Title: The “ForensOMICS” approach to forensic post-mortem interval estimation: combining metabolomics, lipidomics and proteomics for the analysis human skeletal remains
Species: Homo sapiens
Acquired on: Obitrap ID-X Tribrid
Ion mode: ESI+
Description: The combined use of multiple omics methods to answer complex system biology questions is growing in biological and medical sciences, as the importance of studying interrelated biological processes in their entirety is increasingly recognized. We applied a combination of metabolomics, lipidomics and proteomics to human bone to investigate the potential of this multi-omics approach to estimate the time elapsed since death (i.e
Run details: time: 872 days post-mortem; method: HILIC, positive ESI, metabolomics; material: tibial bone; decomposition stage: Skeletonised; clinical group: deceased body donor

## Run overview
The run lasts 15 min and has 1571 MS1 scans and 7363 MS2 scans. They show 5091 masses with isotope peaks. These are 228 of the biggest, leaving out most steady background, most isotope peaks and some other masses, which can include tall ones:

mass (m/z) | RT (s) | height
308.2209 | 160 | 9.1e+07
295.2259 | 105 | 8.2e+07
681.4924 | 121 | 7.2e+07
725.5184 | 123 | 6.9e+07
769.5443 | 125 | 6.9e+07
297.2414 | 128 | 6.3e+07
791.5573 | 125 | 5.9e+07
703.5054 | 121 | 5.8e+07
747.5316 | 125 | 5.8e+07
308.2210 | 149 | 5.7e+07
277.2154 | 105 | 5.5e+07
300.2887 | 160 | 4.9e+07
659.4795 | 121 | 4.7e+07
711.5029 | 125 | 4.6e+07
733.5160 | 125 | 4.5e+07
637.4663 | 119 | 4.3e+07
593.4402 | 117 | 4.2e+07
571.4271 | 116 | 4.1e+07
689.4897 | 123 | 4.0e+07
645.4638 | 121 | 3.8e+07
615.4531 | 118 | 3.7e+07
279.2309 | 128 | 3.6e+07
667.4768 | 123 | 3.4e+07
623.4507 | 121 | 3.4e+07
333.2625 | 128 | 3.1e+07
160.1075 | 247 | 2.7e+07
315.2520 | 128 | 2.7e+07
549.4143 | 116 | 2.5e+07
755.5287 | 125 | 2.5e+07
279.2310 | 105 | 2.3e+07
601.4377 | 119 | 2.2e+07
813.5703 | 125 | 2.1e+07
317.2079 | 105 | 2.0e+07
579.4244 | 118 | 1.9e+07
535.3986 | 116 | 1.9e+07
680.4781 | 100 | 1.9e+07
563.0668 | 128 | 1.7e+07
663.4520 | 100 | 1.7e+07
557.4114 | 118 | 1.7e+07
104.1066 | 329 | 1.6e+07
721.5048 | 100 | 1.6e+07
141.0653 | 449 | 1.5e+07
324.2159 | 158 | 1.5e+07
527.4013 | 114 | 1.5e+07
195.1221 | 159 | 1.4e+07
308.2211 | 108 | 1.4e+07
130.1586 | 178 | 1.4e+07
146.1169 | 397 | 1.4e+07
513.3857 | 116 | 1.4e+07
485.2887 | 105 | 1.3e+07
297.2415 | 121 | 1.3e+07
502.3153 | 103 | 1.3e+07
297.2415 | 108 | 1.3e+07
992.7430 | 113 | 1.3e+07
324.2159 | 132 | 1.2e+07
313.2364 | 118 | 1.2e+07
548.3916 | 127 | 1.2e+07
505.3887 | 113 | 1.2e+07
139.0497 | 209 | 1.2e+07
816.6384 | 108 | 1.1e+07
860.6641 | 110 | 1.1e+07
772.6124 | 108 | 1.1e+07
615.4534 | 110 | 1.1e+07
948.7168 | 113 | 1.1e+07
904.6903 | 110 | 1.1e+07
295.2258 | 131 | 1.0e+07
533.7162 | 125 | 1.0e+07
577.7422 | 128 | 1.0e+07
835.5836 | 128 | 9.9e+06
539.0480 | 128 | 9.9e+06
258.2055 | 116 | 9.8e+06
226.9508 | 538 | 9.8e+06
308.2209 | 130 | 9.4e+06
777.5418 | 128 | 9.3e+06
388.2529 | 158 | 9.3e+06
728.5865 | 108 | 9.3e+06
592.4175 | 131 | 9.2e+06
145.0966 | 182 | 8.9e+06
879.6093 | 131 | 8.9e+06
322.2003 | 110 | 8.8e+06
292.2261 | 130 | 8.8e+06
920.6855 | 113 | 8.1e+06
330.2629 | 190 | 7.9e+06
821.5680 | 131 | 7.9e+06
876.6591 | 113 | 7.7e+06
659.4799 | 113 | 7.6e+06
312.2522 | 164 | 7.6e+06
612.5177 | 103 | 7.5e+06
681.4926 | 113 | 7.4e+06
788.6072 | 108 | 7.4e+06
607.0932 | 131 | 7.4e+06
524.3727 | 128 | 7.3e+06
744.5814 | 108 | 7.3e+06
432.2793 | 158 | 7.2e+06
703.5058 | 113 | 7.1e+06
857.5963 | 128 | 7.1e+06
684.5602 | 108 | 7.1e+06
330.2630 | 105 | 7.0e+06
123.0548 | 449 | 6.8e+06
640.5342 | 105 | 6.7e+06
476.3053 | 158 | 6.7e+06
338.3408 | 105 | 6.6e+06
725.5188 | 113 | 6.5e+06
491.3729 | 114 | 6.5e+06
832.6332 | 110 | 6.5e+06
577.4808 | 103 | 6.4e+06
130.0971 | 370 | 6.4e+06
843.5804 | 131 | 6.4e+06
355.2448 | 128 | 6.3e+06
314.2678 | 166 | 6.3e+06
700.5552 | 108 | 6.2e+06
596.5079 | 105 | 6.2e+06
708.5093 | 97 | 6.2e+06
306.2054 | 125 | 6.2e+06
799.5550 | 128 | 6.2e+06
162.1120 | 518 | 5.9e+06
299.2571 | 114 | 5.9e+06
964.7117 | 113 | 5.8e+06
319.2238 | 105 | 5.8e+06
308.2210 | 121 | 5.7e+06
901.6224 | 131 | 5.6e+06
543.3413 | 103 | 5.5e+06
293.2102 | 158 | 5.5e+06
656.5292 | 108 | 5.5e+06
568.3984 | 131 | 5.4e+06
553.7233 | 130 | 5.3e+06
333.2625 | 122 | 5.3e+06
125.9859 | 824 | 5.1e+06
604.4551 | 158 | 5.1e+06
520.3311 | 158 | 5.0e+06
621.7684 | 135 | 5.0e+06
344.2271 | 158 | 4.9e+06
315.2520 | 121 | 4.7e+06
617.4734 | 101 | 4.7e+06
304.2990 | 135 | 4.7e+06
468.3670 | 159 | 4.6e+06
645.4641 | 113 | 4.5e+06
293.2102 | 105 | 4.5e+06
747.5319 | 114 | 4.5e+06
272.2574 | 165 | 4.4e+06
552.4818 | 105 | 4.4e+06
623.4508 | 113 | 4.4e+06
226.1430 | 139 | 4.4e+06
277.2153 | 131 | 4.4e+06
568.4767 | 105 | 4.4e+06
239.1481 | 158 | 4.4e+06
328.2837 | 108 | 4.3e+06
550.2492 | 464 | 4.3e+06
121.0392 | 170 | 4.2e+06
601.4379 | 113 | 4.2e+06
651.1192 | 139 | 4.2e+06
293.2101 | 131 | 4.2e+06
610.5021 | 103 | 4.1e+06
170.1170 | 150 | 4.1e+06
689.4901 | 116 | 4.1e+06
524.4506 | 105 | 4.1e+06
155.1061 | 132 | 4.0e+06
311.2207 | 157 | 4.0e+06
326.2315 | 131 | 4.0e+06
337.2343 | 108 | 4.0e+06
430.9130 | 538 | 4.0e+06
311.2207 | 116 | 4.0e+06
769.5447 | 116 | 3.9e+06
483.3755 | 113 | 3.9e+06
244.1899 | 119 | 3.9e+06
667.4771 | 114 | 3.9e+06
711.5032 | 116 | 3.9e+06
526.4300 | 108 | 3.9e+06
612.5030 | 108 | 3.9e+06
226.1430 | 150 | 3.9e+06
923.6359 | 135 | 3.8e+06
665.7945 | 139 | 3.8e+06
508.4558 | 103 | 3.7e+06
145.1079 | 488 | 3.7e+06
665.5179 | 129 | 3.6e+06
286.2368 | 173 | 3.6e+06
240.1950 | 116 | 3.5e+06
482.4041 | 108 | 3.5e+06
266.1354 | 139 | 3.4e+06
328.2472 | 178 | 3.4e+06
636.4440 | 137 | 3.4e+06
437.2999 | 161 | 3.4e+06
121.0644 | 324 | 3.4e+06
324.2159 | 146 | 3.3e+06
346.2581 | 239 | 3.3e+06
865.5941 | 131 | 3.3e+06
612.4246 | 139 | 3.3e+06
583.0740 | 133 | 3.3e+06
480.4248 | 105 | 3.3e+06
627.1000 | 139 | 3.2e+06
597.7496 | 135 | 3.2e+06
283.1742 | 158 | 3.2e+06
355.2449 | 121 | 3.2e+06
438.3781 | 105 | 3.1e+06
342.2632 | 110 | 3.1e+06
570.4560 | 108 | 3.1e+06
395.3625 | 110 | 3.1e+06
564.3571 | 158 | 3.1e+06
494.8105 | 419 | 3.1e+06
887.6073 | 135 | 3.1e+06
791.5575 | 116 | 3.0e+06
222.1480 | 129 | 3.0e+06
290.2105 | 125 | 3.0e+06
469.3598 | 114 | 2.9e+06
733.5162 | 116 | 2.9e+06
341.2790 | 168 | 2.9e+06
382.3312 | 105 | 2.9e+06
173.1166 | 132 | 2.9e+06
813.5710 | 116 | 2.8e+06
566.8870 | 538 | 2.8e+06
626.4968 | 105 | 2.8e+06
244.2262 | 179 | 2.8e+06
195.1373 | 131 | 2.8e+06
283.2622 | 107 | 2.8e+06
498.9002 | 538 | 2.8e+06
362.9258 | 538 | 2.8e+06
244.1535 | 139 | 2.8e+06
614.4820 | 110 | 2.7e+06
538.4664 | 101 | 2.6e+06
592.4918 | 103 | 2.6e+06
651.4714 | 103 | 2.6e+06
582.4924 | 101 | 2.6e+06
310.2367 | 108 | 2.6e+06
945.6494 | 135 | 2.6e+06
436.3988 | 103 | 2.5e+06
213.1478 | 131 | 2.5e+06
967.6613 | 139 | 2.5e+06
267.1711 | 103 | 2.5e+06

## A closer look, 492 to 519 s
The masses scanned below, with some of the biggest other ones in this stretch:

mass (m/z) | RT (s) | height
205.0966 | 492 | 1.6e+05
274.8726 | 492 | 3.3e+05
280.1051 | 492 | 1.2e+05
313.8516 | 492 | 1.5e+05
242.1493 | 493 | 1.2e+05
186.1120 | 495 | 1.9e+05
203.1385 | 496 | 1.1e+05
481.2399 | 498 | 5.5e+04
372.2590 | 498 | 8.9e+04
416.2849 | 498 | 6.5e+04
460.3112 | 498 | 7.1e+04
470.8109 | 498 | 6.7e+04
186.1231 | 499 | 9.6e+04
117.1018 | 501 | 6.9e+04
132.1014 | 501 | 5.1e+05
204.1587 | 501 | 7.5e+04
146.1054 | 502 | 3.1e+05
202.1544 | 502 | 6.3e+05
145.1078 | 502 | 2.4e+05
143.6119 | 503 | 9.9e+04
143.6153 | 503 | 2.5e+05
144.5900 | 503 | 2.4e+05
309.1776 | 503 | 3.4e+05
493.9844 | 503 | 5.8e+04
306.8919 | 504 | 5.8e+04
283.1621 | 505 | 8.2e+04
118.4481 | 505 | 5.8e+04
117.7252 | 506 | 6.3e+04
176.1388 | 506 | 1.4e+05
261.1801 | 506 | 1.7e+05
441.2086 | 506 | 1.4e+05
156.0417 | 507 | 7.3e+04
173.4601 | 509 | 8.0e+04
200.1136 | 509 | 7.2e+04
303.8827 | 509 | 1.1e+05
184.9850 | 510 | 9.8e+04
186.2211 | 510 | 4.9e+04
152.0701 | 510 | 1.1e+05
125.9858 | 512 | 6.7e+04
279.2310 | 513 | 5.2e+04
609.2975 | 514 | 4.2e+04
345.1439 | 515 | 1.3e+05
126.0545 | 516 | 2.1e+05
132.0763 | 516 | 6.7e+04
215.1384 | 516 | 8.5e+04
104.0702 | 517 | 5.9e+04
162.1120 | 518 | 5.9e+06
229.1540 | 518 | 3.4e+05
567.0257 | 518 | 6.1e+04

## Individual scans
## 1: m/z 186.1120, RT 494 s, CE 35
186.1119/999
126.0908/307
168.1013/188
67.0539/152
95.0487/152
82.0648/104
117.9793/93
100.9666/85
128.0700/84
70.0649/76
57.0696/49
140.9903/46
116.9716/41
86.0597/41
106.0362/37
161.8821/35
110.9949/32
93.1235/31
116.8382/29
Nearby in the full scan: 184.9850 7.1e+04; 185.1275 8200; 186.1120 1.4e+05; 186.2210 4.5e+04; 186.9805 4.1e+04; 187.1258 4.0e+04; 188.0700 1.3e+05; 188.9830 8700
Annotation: The ion is C9H16NO3+.
Peaks: 57.0696 = C4H9+ (loss of C5H7NO3); 67.0539 = C5H7+ (loss of C4H9NO3); 70.0649 = C4H8N+ (loss of C5H8O3); 82.0648 = C5H8N+ (loss of C4H8O3); 86.0597 = C4H8NO+ (loss of C5H8O2); 95.0487 = C6H7O+ (loss of C3H9NO2); 126.0908 = C7H12NO+ (loss of C2H4O2); 128.0700 = C6H10NO2+ (loss of C3H6O); 168.1013 = C9H14NO2+ (loss of H2O); 186.1119 = precursor

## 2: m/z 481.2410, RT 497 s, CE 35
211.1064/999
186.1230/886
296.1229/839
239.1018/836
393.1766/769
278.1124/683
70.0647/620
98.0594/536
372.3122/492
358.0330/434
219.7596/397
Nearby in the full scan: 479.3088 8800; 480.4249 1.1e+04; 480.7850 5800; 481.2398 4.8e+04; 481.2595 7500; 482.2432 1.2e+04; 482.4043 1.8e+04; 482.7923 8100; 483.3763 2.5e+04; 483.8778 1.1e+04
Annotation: Ion C21H33N6O7+, likely [M+H]+ of C21H32N6O7; structure open.
Ranked candidates for C21H32N6O7 [M+H]+: CC(NC(=O)C1CCCN1C(=O)CNC(=O)C1CC(O)CN1C(=O)C1CCCN1C=O)C(N)=O (in silico) 0.22; something else 0.78
Peaks: 70.0647 = C4H8N+; 98.0594 = C5H8NO+; 186.1230 = C8H16N3O2+; 211.1064 = C10H15N2O3+; 278.1124 = C13H16N3O4+; 296.1229 = C13H18N3O5+ (loss of C8H15N3O2)

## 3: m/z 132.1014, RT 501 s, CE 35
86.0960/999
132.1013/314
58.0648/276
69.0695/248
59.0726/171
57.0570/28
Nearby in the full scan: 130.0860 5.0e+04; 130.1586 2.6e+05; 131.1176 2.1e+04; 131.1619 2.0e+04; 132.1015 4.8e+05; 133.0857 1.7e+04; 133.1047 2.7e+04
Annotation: Ion C6H14NO2+, likely [M+H]+ of C6H13NO2; structure open.
Ranked candidates for C6H13NO2 [M+H]+: Alanine betaine, CC(C(=O)[O-])[N+](C)(C)C 0.25; Leucine, CC(C)CC(N)C(=O)O 0.06; Isoleucine, CCC(C)C(N)C(=O)O 0.06; something else 0.63
Peaks: 58.0648 = C3H8N+ (loss of C3H6O2); 69.0695 = C5H9+ (loss of CH5NO2); 86.0960 = C5H12N+ (loss of CH2O2); 132.1013 = precursor

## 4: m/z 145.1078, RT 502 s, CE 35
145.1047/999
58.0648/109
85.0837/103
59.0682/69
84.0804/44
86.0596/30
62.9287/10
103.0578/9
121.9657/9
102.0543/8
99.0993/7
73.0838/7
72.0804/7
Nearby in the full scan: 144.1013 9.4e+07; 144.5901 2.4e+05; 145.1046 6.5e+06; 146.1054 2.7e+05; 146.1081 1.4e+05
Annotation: No formula scored well. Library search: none. The spectrum may be mixed.

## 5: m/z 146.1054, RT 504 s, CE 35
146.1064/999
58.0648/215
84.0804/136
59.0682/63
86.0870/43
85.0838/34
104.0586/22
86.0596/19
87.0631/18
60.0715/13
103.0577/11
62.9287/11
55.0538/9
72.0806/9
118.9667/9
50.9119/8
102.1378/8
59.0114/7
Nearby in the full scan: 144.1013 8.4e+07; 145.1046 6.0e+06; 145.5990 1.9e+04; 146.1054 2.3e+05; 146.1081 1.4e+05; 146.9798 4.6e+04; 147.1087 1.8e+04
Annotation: Neutral losses: C3H6 to 104.0586. No formula scored well. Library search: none.

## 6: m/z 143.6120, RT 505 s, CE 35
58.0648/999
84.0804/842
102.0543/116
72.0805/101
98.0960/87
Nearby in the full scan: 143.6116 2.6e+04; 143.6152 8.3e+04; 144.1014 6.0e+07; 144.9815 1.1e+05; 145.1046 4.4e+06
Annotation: No formula scored well. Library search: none. The spectrum may be mixed.

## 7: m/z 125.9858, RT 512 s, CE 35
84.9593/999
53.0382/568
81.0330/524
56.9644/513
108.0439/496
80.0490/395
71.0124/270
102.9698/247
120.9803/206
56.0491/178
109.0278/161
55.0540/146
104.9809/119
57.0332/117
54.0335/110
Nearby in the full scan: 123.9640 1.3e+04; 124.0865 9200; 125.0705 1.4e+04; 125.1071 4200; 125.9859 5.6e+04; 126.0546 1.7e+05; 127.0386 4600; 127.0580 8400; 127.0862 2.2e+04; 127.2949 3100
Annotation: No formula scored well. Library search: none. The spectrum may be mixed.

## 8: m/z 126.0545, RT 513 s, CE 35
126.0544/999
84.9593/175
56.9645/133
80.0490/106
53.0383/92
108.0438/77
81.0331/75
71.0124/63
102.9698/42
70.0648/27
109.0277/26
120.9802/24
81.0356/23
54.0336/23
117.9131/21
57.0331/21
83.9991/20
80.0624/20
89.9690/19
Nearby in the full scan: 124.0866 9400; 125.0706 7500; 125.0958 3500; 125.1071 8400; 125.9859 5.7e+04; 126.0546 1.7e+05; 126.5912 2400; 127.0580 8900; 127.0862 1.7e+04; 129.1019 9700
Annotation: Ion C6H8NO2+, likely [M+H]+ of C6H7NO2; structure open.
Ranked candidates for C6H7NO2 [M+H]+: 7-methyl-4H-1,4-oxazepin-5-one, CC1=CC(=O)NC=CO1 0.09; 2-methyl-4H-1,4-oxazepin-5-one, CC1=CNC(=O)C=CO1 0.06; Cc1occc(=O)c1N (in silico) 0.04; 2-methyl-1,4-oxazepin-6-ol, CC1=CN=CC(O)=CO1 0.03; Cc1c(N)occc1=O (in silico) 0.03; something else 0.75
Peaks: 53.0383 = C4H5+ (loss of C2H3NO2); 54.0336 = C3H4N+ (loss of C3H4O2); 57.0331 = C3H5O+ (loss of C3H3NO); 70.0648 = C4H8N+ (loss of C2O2); 71.0124 = C3H3O2+ (loss of C3H5N); 80.0490 = C5H6N+ (loss of CH2O2); 81.0331 = C5H5O+ (loss of CH3NO); 108.0438 = C6H6NO+ (loss of H2O); 109.0277 = C6H5O2+ (loss of NH3); 126.0544 = precursor

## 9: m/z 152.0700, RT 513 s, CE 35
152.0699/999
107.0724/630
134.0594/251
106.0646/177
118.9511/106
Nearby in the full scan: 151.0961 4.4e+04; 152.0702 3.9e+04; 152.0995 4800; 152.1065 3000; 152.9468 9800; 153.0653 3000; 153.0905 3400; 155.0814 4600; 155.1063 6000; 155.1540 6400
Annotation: Ion C8H10NO2+, likely [M+H]+ of C8H9NO2; structure open.
Ranked candidates for C8H9NO2 [M+H]+: 5,6-dihydro-1H-pyrrolizine-1-carboxylic acid, O=C(O)C1C=CN2CCC=C12 0.14; 4-(1H-pyrrol-2-yl)but-3-enoic acid, O=C(O)CC=Cc1ccc[nH]1 0.06; 1,2,3,3a-tetrahydrocyclopenta[b]pyrrole-3-carboxylic acid, O=C(O)C1CNC2=CC=CC21 0.04; 2-(6-methyl-3-pyridinyl)acetic acid, Cc1ccc(CC(=O)O)cn1 0.03; something else 0.73
Peaks: 106.0646 = C7H8N+ (loss of CH2O2); 107.0724 = C7H9N+•; 134.0594 = C8H8NO+ (loss of H2O); 152.0699 = precursor

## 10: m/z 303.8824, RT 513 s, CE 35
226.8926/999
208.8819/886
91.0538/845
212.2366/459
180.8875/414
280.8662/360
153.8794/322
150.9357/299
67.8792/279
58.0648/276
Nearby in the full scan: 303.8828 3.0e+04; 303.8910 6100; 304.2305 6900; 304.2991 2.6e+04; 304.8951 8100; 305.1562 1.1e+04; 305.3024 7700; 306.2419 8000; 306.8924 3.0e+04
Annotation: Reads as inorganic or metal-containing ion. This scan alone may not settle the call. The spectrum may be mixed.

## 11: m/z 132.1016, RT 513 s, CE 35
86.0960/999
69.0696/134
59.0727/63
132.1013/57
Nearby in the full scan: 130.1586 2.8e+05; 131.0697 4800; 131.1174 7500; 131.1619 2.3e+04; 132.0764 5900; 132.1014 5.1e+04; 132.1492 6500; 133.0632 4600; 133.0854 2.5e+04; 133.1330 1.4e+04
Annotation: Ion C6H14NO2+, likely [M+H]+ of C6H13NO2; structure open.
Peaks: 69.0696 = C5H9+ (loss of CH5NO2); 86.0960 = C5H12N+ (loss of CH2O2); 132.1013 = precursor

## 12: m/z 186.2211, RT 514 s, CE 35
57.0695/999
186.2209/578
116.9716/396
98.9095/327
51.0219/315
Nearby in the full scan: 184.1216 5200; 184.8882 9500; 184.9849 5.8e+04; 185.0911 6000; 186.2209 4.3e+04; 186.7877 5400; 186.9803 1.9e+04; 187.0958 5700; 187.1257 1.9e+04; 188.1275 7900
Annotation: The ion is C12H28N+.

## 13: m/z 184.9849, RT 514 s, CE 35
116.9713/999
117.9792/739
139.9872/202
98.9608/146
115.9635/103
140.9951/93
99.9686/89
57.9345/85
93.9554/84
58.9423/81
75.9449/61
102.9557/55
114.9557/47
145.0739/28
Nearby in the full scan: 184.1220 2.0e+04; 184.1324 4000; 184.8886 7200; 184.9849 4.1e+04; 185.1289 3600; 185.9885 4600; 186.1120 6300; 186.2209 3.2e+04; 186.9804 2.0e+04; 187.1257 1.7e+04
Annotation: Reads as inorganic or metal-containing ion.

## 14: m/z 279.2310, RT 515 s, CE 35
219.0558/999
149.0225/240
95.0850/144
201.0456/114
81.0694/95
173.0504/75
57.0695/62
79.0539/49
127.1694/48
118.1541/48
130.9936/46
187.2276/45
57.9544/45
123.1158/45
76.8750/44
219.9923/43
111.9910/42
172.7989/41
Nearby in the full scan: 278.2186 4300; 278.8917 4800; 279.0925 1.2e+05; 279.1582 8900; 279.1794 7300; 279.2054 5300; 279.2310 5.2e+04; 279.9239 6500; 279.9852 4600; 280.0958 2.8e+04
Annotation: Ion formula probably C18H31O2+. This spectrum alone may not be enough to confirm it. The spectrum may be mixed.

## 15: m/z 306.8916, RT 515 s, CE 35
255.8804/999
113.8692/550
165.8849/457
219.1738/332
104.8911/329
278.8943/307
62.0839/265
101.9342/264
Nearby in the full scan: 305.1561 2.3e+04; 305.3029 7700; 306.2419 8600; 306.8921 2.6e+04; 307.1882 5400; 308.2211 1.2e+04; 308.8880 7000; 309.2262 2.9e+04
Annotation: Reads as inorganic or metal-containing ion.

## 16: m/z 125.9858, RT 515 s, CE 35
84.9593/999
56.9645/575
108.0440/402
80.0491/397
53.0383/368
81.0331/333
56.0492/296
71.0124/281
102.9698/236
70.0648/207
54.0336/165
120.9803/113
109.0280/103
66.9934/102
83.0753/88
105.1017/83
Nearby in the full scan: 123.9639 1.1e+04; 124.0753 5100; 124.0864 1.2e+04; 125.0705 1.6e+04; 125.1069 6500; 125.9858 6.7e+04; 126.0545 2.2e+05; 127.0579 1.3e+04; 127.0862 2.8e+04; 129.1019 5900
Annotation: No formula scored well. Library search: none. The spectrum may be mixed.

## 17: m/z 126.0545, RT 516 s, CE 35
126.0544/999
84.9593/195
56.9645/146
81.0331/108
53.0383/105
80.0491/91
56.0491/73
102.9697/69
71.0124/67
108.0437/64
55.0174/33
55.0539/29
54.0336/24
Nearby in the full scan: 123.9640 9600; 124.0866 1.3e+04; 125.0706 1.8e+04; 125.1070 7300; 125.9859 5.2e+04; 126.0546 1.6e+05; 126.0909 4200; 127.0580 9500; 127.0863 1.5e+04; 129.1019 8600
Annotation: Ion C6H8NO2+, likely [M+H]+ of C6H7NO2; structure open.
Ranked candidates for C6H7NO2 [M+H]+: 7-methyl-4H-1,4-oxazepin-5-one, CC1=CC(=O)NC=CO1 0.09; 2-methyl-4H-1,4-oxazepin-5-one, CC1=CNC(=O)C=CO1 0.06; Cc1occc(=O)c1N (in silico) 0.04; 2-methyl-1,4-oxazepin-6-ol, CC1=CN=CC(O)=CO1 0.03; Cc1c(N)occc1=O (in silico) 0.03; something else 0.75
Peaks: 53.0383 = C4H5+ (loss of C2H3NO2); 54.0336 = C3H4N+ (loss of C3H4O2); 55.0174 = C3H3O+ (loss of C3H5NO); 55.0539 = C4H7+ (loss of C2HNO2); 56.0491 = C3H6N+ (loss of C3H2O2); 71.0124 = C3H3O2+ (loss of C3H5N); 80.0491 = C5H6N+ (loss of CH2O2); 81.0331 = C5H5O+ (loss of CH3NO); 108.0437 = C6H6NO+ (loss of H2O); 126.0544 = precursor

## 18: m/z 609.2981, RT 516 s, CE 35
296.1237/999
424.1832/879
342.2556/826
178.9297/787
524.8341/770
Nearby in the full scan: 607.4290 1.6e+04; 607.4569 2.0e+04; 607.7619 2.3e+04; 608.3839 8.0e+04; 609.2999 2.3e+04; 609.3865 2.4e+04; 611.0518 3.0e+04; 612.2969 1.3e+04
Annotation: Ion formula probably C26H41N8O9+. This scan alone may not settle the call. The spectrum may be mixed.

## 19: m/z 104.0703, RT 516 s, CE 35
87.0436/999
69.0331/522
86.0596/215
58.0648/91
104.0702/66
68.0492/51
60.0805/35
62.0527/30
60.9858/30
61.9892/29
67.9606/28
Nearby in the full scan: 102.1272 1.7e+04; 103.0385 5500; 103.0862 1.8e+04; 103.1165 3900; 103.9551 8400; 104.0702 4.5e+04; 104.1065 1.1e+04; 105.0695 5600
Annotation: [M+H]+ of C4H9NO2, probably gamma-Aminobutyric acid, NCCCC(=O)O.
Ranked candidates for C4H9NO2 [M+H]+: gamma-Aminobutyric acid, NCCCC(=O)O 0.75; something else 0.25
Peaks: 58.0648 = C3H8N+ (loss of CH2O2); 68.0492 = C4H6N+ (loss of 2 H2O); 69.0331 = C4H5O+ (loss of H2O + NH3); 86.0596 = C4H8NO+ (loss of H2O); 87.0436 = C4H7O2+ (loss of NH3); 104.0702 = precursor

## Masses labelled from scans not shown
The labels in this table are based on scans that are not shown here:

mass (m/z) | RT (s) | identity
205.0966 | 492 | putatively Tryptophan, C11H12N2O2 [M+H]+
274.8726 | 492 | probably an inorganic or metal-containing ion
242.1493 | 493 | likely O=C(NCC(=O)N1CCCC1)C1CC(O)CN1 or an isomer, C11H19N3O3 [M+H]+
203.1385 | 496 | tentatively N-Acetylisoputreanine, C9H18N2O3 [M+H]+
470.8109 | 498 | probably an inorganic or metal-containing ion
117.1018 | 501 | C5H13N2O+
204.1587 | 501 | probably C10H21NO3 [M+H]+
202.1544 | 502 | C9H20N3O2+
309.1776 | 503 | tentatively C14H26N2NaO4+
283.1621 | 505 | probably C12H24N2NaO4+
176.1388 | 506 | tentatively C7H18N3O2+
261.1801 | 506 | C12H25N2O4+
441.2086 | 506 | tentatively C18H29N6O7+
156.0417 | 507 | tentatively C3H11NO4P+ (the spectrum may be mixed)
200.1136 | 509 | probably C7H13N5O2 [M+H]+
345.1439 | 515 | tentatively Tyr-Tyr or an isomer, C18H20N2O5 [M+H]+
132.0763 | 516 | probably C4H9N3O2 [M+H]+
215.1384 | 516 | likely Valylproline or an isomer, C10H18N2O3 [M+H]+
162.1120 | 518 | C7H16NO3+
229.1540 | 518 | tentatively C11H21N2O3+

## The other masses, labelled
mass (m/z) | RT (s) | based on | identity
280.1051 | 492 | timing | probably [M+K]+ of the molecule that gives 242.1493 (likely O=C(NCC(=O)N1CCCC1)C1CC(O)CN1 or an isomer)
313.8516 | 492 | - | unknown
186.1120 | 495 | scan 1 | C9H16NO3+
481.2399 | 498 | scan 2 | probably C21H32N6O7 [M+H]+
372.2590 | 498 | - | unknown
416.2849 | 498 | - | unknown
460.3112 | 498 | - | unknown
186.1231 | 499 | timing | probably an in-source fragment of the molecule that gives 481.2399 (C21H32N6O7)
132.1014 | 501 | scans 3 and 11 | probably C6H13NO2 [M+H]+
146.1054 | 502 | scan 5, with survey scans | probably an isotope peak of 144.1014
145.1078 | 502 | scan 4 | unknown
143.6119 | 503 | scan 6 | unknown
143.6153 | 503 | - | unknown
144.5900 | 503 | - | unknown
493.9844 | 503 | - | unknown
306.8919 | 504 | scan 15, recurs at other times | probably an inorganic or metal-containing ion (perhaps background, or a peak's tail)
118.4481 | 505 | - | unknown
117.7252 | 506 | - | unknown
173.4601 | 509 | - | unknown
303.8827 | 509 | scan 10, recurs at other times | probably an inorganic or metal-containing ion (perhaps background, or a peak's tail)
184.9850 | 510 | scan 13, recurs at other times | probably an inorganic or metal-containing ion (perhaps background, or a peak's tail)
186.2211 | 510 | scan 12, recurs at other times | probably C12H28N+ (perhaps background, or a peak's tail)
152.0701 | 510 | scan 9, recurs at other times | probably C8H9NO2 [M+H]+ (perhaps background, or a peak's tail)
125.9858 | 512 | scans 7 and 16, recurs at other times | unknown (perhaps background, or a peak's tail)
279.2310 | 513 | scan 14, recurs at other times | tentatively C18H31O2+ (the spectrum may be mixed) (perhaps background, or a peak's tail)
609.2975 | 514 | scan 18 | tentatively C26H41N8O9+ (the spectrum may be mixed)
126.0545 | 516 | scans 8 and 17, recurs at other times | probably C6H7NO2 [M+H]+ (perhaps background, or a peak's tail)
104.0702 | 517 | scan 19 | likely gamma-Aminobutyric acid, C4H9NO2 [M+H]+
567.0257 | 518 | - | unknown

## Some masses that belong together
- At 493 s, 2 masses probably come from one molecule, likely O=C(NCC(=O)N1CCCC1)C1CC(O)CN1 or an isomer (C11H19N3O3): 242.1493 [M+H]+ and 280.1051 [M+K]+.
- At 498 s, 2 masses probably come from one molecule, C21H32N6O7: 481.2399 [M+H]+ and 186.1231 fragment.